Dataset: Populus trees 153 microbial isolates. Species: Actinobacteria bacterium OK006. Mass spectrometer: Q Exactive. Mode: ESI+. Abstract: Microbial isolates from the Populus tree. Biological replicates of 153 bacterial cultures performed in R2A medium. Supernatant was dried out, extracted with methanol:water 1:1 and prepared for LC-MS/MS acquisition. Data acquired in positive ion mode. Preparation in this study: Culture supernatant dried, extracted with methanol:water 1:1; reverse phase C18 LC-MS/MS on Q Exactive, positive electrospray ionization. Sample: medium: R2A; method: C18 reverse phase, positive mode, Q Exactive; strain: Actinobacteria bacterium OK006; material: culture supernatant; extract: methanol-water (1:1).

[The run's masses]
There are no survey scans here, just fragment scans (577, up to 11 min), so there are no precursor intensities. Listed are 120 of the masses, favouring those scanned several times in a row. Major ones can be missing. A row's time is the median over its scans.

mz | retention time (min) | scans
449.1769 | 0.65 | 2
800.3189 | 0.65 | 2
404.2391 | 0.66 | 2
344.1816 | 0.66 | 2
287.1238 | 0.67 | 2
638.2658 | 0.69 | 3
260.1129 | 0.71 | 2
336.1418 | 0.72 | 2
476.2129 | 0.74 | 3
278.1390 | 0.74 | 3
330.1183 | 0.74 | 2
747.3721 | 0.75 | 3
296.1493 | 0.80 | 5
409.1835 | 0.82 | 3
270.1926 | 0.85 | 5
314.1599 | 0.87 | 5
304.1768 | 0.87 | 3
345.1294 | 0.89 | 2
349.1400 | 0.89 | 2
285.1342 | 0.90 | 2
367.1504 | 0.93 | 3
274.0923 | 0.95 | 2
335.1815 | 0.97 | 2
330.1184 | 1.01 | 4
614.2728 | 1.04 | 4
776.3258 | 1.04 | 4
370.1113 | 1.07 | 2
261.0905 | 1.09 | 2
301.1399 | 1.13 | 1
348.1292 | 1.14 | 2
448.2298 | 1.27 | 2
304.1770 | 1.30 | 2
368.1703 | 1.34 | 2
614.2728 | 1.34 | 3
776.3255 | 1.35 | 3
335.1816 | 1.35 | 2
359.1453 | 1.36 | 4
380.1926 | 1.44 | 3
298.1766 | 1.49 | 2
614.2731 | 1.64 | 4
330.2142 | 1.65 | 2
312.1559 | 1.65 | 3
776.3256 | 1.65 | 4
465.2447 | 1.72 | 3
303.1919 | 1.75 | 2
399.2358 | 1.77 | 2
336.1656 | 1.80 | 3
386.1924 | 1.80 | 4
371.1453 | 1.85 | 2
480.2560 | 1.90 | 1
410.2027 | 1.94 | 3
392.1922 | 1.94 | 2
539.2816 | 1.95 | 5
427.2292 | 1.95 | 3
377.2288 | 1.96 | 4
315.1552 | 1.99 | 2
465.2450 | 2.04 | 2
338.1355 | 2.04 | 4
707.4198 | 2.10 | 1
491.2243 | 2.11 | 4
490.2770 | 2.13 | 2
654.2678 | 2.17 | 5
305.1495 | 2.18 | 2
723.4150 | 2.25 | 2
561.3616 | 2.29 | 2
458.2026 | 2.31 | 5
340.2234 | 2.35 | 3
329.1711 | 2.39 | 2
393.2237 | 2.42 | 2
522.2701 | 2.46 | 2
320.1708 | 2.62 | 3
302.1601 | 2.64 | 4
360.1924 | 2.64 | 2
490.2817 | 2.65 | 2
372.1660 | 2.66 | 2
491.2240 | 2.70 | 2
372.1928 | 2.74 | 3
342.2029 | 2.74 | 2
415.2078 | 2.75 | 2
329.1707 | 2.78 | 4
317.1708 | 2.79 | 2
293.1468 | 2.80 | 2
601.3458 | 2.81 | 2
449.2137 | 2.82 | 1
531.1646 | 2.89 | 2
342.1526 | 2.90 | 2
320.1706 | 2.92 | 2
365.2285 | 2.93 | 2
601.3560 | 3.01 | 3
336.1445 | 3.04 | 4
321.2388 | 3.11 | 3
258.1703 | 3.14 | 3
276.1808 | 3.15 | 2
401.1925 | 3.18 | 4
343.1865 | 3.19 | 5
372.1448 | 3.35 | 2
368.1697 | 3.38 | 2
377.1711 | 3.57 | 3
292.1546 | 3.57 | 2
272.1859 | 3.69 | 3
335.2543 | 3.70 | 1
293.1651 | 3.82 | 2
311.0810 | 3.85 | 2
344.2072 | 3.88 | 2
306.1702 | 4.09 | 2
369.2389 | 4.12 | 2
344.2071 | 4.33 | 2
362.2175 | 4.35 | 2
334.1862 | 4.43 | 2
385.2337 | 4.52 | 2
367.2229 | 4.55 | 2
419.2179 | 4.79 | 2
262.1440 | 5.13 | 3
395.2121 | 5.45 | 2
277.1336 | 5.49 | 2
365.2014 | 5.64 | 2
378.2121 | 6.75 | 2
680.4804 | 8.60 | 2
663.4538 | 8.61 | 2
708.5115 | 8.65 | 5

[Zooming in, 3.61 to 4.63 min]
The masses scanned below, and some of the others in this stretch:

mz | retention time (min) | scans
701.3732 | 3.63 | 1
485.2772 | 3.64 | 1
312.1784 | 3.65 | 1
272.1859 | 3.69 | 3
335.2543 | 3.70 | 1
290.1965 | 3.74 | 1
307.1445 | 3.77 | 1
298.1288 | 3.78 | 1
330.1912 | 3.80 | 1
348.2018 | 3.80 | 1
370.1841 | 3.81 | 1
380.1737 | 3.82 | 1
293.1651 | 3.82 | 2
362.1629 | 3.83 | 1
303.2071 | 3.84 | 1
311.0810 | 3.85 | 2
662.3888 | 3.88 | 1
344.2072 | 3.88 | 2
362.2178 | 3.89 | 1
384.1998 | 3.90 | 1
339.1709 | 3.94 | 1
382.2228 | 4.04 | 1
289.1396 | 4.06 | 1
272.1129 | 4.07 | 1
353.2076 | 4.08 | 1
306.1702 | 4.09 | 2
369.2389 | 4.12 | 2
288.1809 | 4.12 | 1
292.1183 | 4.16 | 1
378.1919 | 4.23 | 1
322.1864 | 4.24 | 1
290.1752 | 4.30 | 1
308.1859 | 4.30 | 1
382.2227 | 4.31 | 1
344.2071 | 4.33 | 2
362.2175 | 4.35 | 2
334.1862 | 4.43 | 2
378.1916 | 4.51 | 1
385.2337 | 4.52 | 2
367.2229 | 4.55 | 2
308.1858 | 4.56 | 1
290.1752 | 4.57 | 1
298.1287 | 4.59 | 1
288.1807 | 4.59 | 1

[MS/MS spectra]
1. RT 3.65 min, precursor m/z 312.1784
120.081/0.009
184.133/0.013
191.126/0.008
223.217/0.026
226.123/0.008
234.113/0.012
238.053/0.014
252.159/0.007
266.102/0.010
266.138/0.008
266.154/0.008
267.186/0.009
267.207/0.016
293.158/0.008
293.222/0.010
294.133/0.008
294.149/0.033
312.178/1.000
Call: By mass alone: 120.081 C8H10N+. Commonly read as 120.081 (phenylalanine immonium), though other structures fit. No formula scored well. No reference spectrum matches.

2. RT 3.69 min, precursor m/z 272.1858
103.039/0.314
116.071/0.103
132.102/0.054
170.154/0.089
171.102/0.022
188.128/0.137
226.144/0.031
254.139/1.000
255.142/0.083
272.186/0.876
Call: Tentative composition C14H26NO4+. This scan alone may not settle the call.

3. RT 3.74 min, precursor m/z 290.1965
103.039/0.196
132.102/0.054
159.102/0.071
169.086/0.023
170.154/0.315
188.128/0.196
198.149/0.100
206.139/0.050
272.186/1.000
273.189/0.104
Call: Assigned product ions: 272.186 C14H26NO4+, 188.128 C9H18NO3+, 170.154 C10H20NO+, 103.039 C4H7O3+. Likely formula C14H27NO5 ([M+H]+, ion C14H28NO5+). Class: Carboxylic acids and derivatives.

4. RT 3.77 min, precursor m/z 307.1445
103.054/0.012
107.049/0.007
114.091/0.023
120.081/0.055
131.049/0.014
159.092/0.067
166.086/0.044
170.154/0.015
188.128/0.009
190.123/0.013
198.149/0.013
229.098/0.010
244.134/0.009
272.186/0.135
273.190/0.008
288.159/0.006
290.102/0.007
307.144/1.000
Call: By mass alone: 170.154 C10H20NO+, 159.092 C10H11N2+, 120.081 C8H10N+, 114.091 C6H12NO+, 103.054 C8H7+. Commonly read as 159.092 (tryptophan immonium), 120.081 (phenylalanine immonium), though other structures fit. No formula scored well. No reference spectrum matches.

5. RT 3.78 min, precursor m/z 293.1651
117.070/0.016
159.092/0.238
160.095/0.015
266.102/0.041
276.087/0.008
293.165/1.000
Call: Assigned product ions: 159.092 C10H11N2+, 117.070 C9H9+. Ion formula C19H21N2O+; adduct and structure open.

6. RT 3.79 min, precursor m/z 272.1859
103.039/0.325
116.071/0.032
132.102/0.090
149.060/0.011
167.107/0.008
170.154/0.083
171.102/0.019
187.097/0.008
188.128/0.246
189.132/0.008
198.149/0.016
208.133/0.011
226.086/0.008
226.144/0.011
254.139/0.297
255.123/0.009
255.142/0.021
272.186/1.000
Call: Appears at about the same time as scan 3, and together they fit one molecule, C14H27NO5, as [M+H]+ there and [M+H-H2O]+ here. So this ion is probably C14H26NO4+.

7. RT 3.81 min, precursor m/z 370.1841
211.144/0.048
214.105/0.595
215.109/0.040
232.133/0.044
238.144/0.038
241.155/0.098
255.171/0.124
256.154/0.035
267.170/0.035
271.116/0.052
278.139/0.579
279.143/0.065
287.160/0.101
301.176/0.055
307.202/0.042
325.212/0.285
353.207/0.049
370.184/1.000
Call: Likely formula C16H29NO7 ([M+Na]+, ion C16H29NNaO7+). This ion alone may not settle the call.

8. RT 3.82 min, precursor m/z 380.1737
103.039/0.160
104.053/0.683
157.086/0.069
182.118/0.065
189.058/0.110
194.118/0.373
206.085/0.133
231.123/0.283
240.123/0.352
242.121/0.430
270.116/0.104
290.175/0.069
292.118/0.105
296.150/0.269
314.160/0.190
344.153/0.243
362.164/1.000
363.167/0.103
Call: Assigned ions: 362.164 C16H28NO6S+, 242.121 C12H20NO2S+, 194.118 C11H16NO2+, 104.053 C4H10NS+. Likely formula C16H29NO7S ([M+H]+, ion C16H30NO7S+). Class: Carboxylic acids and derivatives.

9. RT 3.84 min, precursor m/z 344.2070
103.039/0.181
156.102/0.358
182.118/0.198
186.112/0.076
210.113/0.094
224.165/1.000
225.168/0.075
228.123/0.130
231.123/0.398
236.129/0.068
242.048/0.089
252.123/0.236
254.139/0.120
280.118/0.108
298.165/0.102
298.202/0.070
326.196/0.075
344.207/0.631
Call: Assigned product ions: 231.123 C11H19O5+, 224.165 C13H22NO2+, 156.102 C8H14NO2+. Ion formula C17H30NO6+; adduct and structure open.

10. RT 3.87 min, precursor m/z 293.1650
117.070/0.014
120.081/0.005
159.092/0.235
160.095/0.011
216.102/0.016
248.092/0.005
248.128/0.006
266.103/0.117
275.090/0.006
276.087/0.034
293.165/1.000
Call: Peaks explained: 159.092 C10H11N2+, 117.070 C9H9+. Ion formula C19H21N2O+; adduct and structure open.

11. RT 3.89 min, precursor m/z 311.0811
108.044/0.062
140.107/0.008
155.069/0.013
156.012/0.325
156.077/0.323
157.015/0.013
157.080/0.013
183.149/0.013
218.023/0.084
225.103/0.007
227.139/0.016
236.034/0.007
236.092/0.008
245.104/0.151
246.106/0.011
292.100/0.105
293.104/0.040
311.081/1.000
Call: Assigned product ions: 245.104 C12H13N4O2+, 218.023 C6H8N3O4S+, 156.077 C6H10N3O2+, 156.012 C6H6NO2S+, 108.044 C6H6NO+. Sulfadimethoxine, C12H14N4O4S, [M+H]+, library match (level 2). SMILES COc1cc(NS(=O)(=O)c2ccc(N)cc2)nc(OC)n1. Compound class: Benzenoids > Benzene and substituted derivatives.

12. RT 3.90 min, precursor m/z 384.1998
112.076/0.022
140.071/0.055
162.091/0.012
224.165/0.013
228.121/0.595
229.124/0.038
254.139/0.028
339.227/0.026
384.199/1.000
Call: Likely formula C17H31NO7 ([M+Na]+, ion C17H31NNaO7+). Class: Carboxylic acids and derivatives. This ion alone may not settle the call.

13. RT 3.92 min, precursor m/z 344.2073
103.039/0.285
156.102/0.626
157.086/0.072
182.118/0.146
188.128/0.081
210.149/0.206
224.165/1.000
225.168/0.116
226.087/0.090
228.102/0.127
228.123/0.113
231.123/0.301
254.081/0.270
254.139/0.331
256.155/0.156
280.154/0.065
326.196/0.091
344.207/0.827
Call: Peaks explained: 254.139 C13H20NO4+, 231.123 C11H19O5+, 224.165 C13H22NO2+, 210.149 C12H20NO2+, 156.102 C8H14NO2+, 103.039 C4H7O3+. Ion formula C17H30NO6+; adduct and structure open.

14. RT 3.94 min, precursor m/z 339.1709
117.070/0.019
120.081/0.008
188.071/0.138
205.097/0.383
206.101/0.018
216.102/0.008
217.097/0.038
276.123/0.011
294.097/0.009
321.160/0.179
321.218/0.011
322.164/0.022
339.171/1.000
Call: Assigned ions: 321.160 C20H21N2O2+, 217.097 C12H13N2O2+, 205.097 C11H13N2O2+, 188.071 C11H10NO2+. Likely formula C20H22N2O3 ([M+H]+, ion C20H23N2O3+).

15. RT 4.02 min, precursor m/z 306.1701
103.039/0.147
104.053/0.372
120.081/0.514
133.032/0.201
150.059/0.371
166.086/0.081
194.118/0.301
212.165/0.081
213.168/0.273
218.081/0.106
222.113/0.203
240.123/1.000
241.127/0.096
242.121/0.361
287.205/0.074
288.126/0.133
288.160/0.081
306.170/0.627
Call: Assigned ions: 240.123 C12H18NO4+, 194.118 C11H16NO2+, 120.081 C8H10N+. Likely formula C17H23NO4 ([M+H]+, ion C17H24NO4+).

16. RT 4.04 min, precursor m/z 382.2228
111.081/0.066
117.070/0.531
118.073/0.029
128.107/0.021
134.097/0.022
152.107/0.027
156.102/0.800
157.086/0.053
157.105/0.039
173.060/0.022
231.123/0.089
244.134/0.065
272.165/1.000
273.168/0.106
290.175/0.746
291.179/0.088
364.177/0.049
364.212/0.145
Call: Assigned ions: 364.212 C20H30NO5+, 290.175 C17H24NO3+, 272.165 C17H22NO2+, 231.123 C11H19O5+, 156.102 C8H14NO2+, 117.070 C9H9+. Ion formula C20H32NO6+; adduct and structure open. Class: Benzene and substituted derivatives.

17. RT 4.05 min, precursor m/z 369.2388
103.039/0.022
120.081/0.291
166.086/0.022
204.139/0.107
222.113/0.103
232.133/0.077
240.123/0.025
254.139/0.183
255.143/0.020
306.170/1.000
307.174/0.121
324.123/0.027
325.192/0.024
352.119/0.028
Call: Peaks explained: 306.170 C17H24NO4+, 254.139 C13H20NO4+, 204.139 C13H18NO+, 120.081 C8H10N+. Likely formula C19H29NO5 ([M+NH4]+, ion C19H33N2O5+). Class: Carboxylic acids and derivatives.

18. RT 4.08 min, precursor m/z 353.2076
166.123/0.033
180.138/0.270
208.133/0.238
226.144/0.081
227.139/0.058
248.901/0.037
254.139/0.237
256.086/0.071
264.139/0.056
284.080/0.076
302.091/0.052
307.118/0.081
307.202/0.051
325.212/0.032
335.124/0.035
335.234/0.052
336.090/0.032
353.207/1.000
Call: Mass differences fit CO to 325.212, CH2O2 to 307.202. Fragments: 264.139 C18H18NO+, 254.139 C13H20NO4+, 227.139 C11H19N2O3+, 226.144 C12H20NO3+, 208.133 C12H18NO2+, 180.138 C11H18NO+. Tentative composition C18H29N2O5+.
Ranked candidates for C18H28N2O5 [M+H]+: CC1CN(C(=O)C2CCCCC2C(=O)N2CCCC2)CC(C(=O)O)O1: 13%; O=C(O)CC1CN(C(=O)C2CCCCC2C(=O)N2CCCC2)CCO1: 4%; O=C(C1CCCCC1C(=O)N1CCC(O)(C(=O)O)CC1)N1CCCC1: 4%; none of these: 79%

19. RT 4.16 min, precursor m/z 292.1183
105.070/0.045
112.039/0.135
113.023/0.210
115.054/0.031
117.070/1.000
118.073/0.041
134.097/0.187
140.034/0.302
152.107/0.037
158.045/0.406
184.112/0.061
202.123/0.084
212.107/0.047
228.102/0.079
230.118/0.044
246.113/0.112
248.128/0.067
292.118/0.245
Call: Assigned ions: 158.045 C6H8NO4+, 140.034 C6H6NO3+, 134.097 C9H12N+, 117.070 C9H9+, 113.023 C5H5O3+, 112.039 C5H6NO2+. Ion formula C15H18NO5+; adduct and structure open.

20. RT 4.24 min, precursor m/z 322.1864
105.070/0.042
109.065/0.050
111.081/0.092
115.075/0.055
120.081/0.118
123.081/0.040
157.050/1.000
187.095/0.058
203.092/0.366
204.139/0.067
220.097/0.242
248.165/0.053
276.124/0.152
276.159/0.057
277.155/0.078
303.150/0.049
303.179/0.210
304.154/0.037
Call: Ion formula C14H28NO7+; adduct and structure open. This scan alone may not settle the call.

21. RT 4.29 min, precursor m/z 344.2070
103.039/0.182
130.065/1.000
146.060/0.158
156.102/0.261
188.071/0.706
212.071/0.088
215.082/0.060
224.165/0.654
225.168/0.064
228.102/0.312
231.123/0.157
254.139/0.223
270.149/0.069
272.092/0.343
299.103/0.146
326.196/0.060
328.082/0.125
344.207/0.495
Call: Ion formula C17H30NO6+; adduct and structure open. This scan alone may not settle the call.

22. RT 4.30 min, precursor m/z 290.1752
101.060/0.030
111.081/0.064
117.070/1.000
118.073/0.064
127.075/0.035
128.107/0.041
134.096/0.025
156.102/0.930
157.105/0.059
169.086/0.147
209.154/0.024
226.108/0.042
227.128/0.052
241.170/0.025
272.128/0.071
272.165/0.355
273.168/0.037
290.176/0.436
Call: Assigned ions: 156.102 C8H14NO2+, 117.070 C9H9+. Ion formula C17H24NO3+; adduct and structure open.

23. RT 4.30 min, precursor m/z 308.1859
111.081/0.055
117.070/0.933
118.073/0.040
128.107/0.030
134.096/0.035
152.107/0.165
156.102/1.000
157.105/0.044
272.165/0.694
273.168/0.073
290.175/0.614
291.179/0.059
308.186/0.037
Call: Assigned ions: 290.175 C17H24NO3+, 272.165 C17H22NO2+, 156.102 C8H14NO2+, 117.070 C9H9+. Likely formula C17H25NO4 ([M+H]+, ion C17H26NO4+). Class: Benzene and substituted derivatives.
Ranked candidates for C17H25NO4 [M+H]+: CC(C)CC(CC(=O)O)C(=O)NC(CO)Cc1ccccc1: 29%; none of these: 71%

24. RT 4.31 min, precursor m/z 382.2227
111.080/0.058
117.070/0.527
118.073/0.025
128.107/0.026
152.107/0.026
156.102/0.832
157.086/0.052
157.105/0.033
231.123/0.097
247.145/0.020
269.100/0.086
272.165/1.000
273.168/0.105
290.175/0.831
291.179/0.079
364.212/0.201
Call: Fragments: 272.165 C17H22NO2+, 156.102 C8H14NO2+. Ion formula C20H32NO6+; adduct and structure open. Class: Benzene and substituted derivatives.

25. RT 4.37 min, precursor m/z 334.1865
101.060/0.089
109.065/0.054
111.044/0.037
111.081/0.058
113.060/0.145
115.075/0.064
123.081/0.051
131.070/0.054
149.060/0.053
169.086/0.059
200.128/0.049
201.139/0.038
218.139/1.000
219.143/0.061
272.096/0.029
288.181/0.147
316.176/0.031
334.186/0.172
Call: Fragment formulas: 288.181 C14H26NO5+, 218.139 C10H20NO4+. Tentative composition C15H28NO7+.

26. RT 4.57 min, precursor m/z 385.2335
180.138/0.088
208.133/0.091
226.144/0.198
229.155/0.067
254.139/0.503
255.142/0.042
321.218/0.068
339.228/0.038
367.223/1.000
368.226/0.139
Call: Peaks explained: 367.223 C19H31N2O5+, 254.139 C13H20NO4+, 226.144 C12H20NO3+. Likely formula C19H32N2O6 ([M+H]+, ion C19H33N2O6+). Class: Carboxylic acids and derivatives.

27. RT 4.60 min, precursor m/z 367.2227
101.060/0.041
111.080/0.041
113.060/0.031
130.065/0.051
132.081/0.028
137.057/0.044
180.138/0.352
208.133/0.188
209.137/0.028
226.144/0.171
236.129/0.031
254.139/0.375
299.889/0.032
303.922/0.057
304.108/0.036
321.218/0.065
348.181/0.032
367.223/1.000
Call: Comes out with scan 26, and the two masses fit one molecule, C19H32N2O6, as [M+H]+ there and [M+H-H2O]+ here. The ion is then C19H31N2O5+.

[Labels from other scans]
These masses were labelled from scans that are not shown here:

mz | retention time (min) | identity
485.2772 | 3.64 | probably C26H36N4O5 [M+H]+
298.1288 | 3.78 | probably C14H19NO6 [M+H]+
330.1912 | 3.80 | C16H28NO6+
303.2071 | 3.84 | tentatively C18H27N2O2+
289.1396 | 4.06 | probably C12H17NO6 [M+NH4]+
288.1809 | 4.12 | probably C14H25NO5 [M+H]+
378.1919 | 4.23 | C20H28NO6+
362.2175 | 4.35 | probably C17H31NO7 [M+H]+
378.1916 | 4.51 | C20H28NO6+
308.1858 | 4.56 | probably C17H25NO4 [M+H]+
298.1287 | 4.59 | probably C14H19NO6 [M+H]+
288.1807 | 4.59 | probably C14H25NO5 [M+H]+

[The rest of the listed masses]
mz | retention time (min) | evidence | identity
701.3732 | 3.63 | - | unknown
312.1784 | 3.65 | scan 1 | unknown
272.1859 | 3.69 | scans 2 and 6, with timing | probably [M+H-H2O]+ of the molecule that gives 290.1965 (C14H27NO5)
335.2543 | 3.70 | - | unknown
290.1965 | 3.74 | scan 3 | probably C14H27NO5 [M+H]+
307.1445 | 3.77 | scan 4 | unknown
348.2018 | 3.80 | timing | probably [M+H]+ of the molecule that gives 370.1841 (C16H29NO7)
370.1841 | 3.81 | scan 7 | probably C16H29NO7 [M+Na]+
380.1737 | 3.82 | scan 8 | probably C16H29NO7S [M+H]+
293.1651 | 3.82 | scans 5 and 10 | C19H21N2O+
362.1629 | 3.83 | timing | probably [M+H-H2O]+ of the molecule that gives 380.1737 (C16H29NO7S)
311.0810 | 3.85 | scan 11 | putatively Sulfadimethoxine, C12H14N4O4S [M+H]+, often an added standard
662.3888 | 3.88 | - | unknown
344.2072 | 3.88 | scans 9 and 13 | C17H30NO6+
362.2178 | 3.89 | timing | probably [M+H]+ of the molecule that gives 384.1998 (C17H31NO7)
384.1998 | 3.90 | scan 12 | probably C17H31NO7 [M+Na]+
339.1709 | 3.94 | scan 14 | probably C20H22N2O3 [M+H]+
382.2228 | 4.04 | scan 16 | C20H32NO6+
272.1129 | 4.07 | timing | probably [M+H]+ of the molecule that gives 289.1396 (C12H17NO6)
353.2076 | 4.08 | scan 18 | tentatively C18H29N2O5+
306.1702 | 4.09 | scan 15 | probably C17H23NO4 [M+H]+
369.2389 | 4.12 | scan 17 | probably C19H29NO5 [M+NH4]+
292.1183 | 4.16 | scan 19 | C15H18NO5+
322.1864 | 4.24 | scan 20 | probably C14H28NO7+
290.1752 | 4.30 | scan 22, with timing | probably [M+H-H2O]+ of the molecule that gives 308.1859 (C17H25NO4)
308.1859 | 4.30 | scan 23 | probably C17H25NO4 [M+H]+
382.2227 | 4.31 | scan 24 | C20H32NO6+
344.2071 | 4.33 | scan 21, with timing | probably [M+H-H2O]+ of the molecule that gives 362.2175 (C17H31NO7)
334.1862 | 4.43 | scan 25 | tentatively C15H28NO7+
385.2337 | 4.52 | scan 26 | probably C19H32N2O6 [M+H]+
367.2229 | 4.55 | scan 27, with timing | probably [M+H-H2O]+ of the molecule that gives 385.2337 (C19H32N2O6)
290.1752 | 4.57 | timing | probably [M+H-H2O]+ of the molecule that gives 308.1858 (C17H25NO4)

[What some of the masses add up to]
- At 3.74 min, 2 masses probably come from one molecule, C14H27NO5: 290.1965 [M+H]+ and 272.1859 [M+H-H2O]+.
- At 3.81 min, 2 masses probably come from one molecule, C16H29NO7: 370.1841 [M+Na]+ and 348.2018 [M+H]+.
- At 3.82 min, 2 masses probably come from one molecule, C16H29NO7S: 380.1737 [M+H]+ and 362.1629 [M+H-H2O]+.
- At 3.90 min, 2 masses probably come from one molecule, C17H31NO7: 384.1998 [M+Na]+ and 362.2178 [M+H]+.
- At 4.06 min, 2 masses probably come from one molecule, C12H17NO6: 289.1396 [M+NH4]+ and 272.1129 [M+H]+.
- At 4.30 min, 2 masses probably come from one molecule, C17H25NO4: 308.1859 [M+H]+ and 290.1752 [M+H-H2O]+.
- At 4.35 min, 2 masses probably come from one molecule, C17H31NO7: 362.2175 [M+H]+ and 344.2071 [M+H-H2O]+.
- At 4.52 min, 2 masses probably come from one molecule, C19H32N2O6: 385.2337 [M+H]+ and 367.2229 [M+H-H2O]+.
- At 4.56 min, 2 masses probably come from one molecule, C17H25NO4: 308.1858 [M+H]+ and 290.1752 [M+H-H2O]+.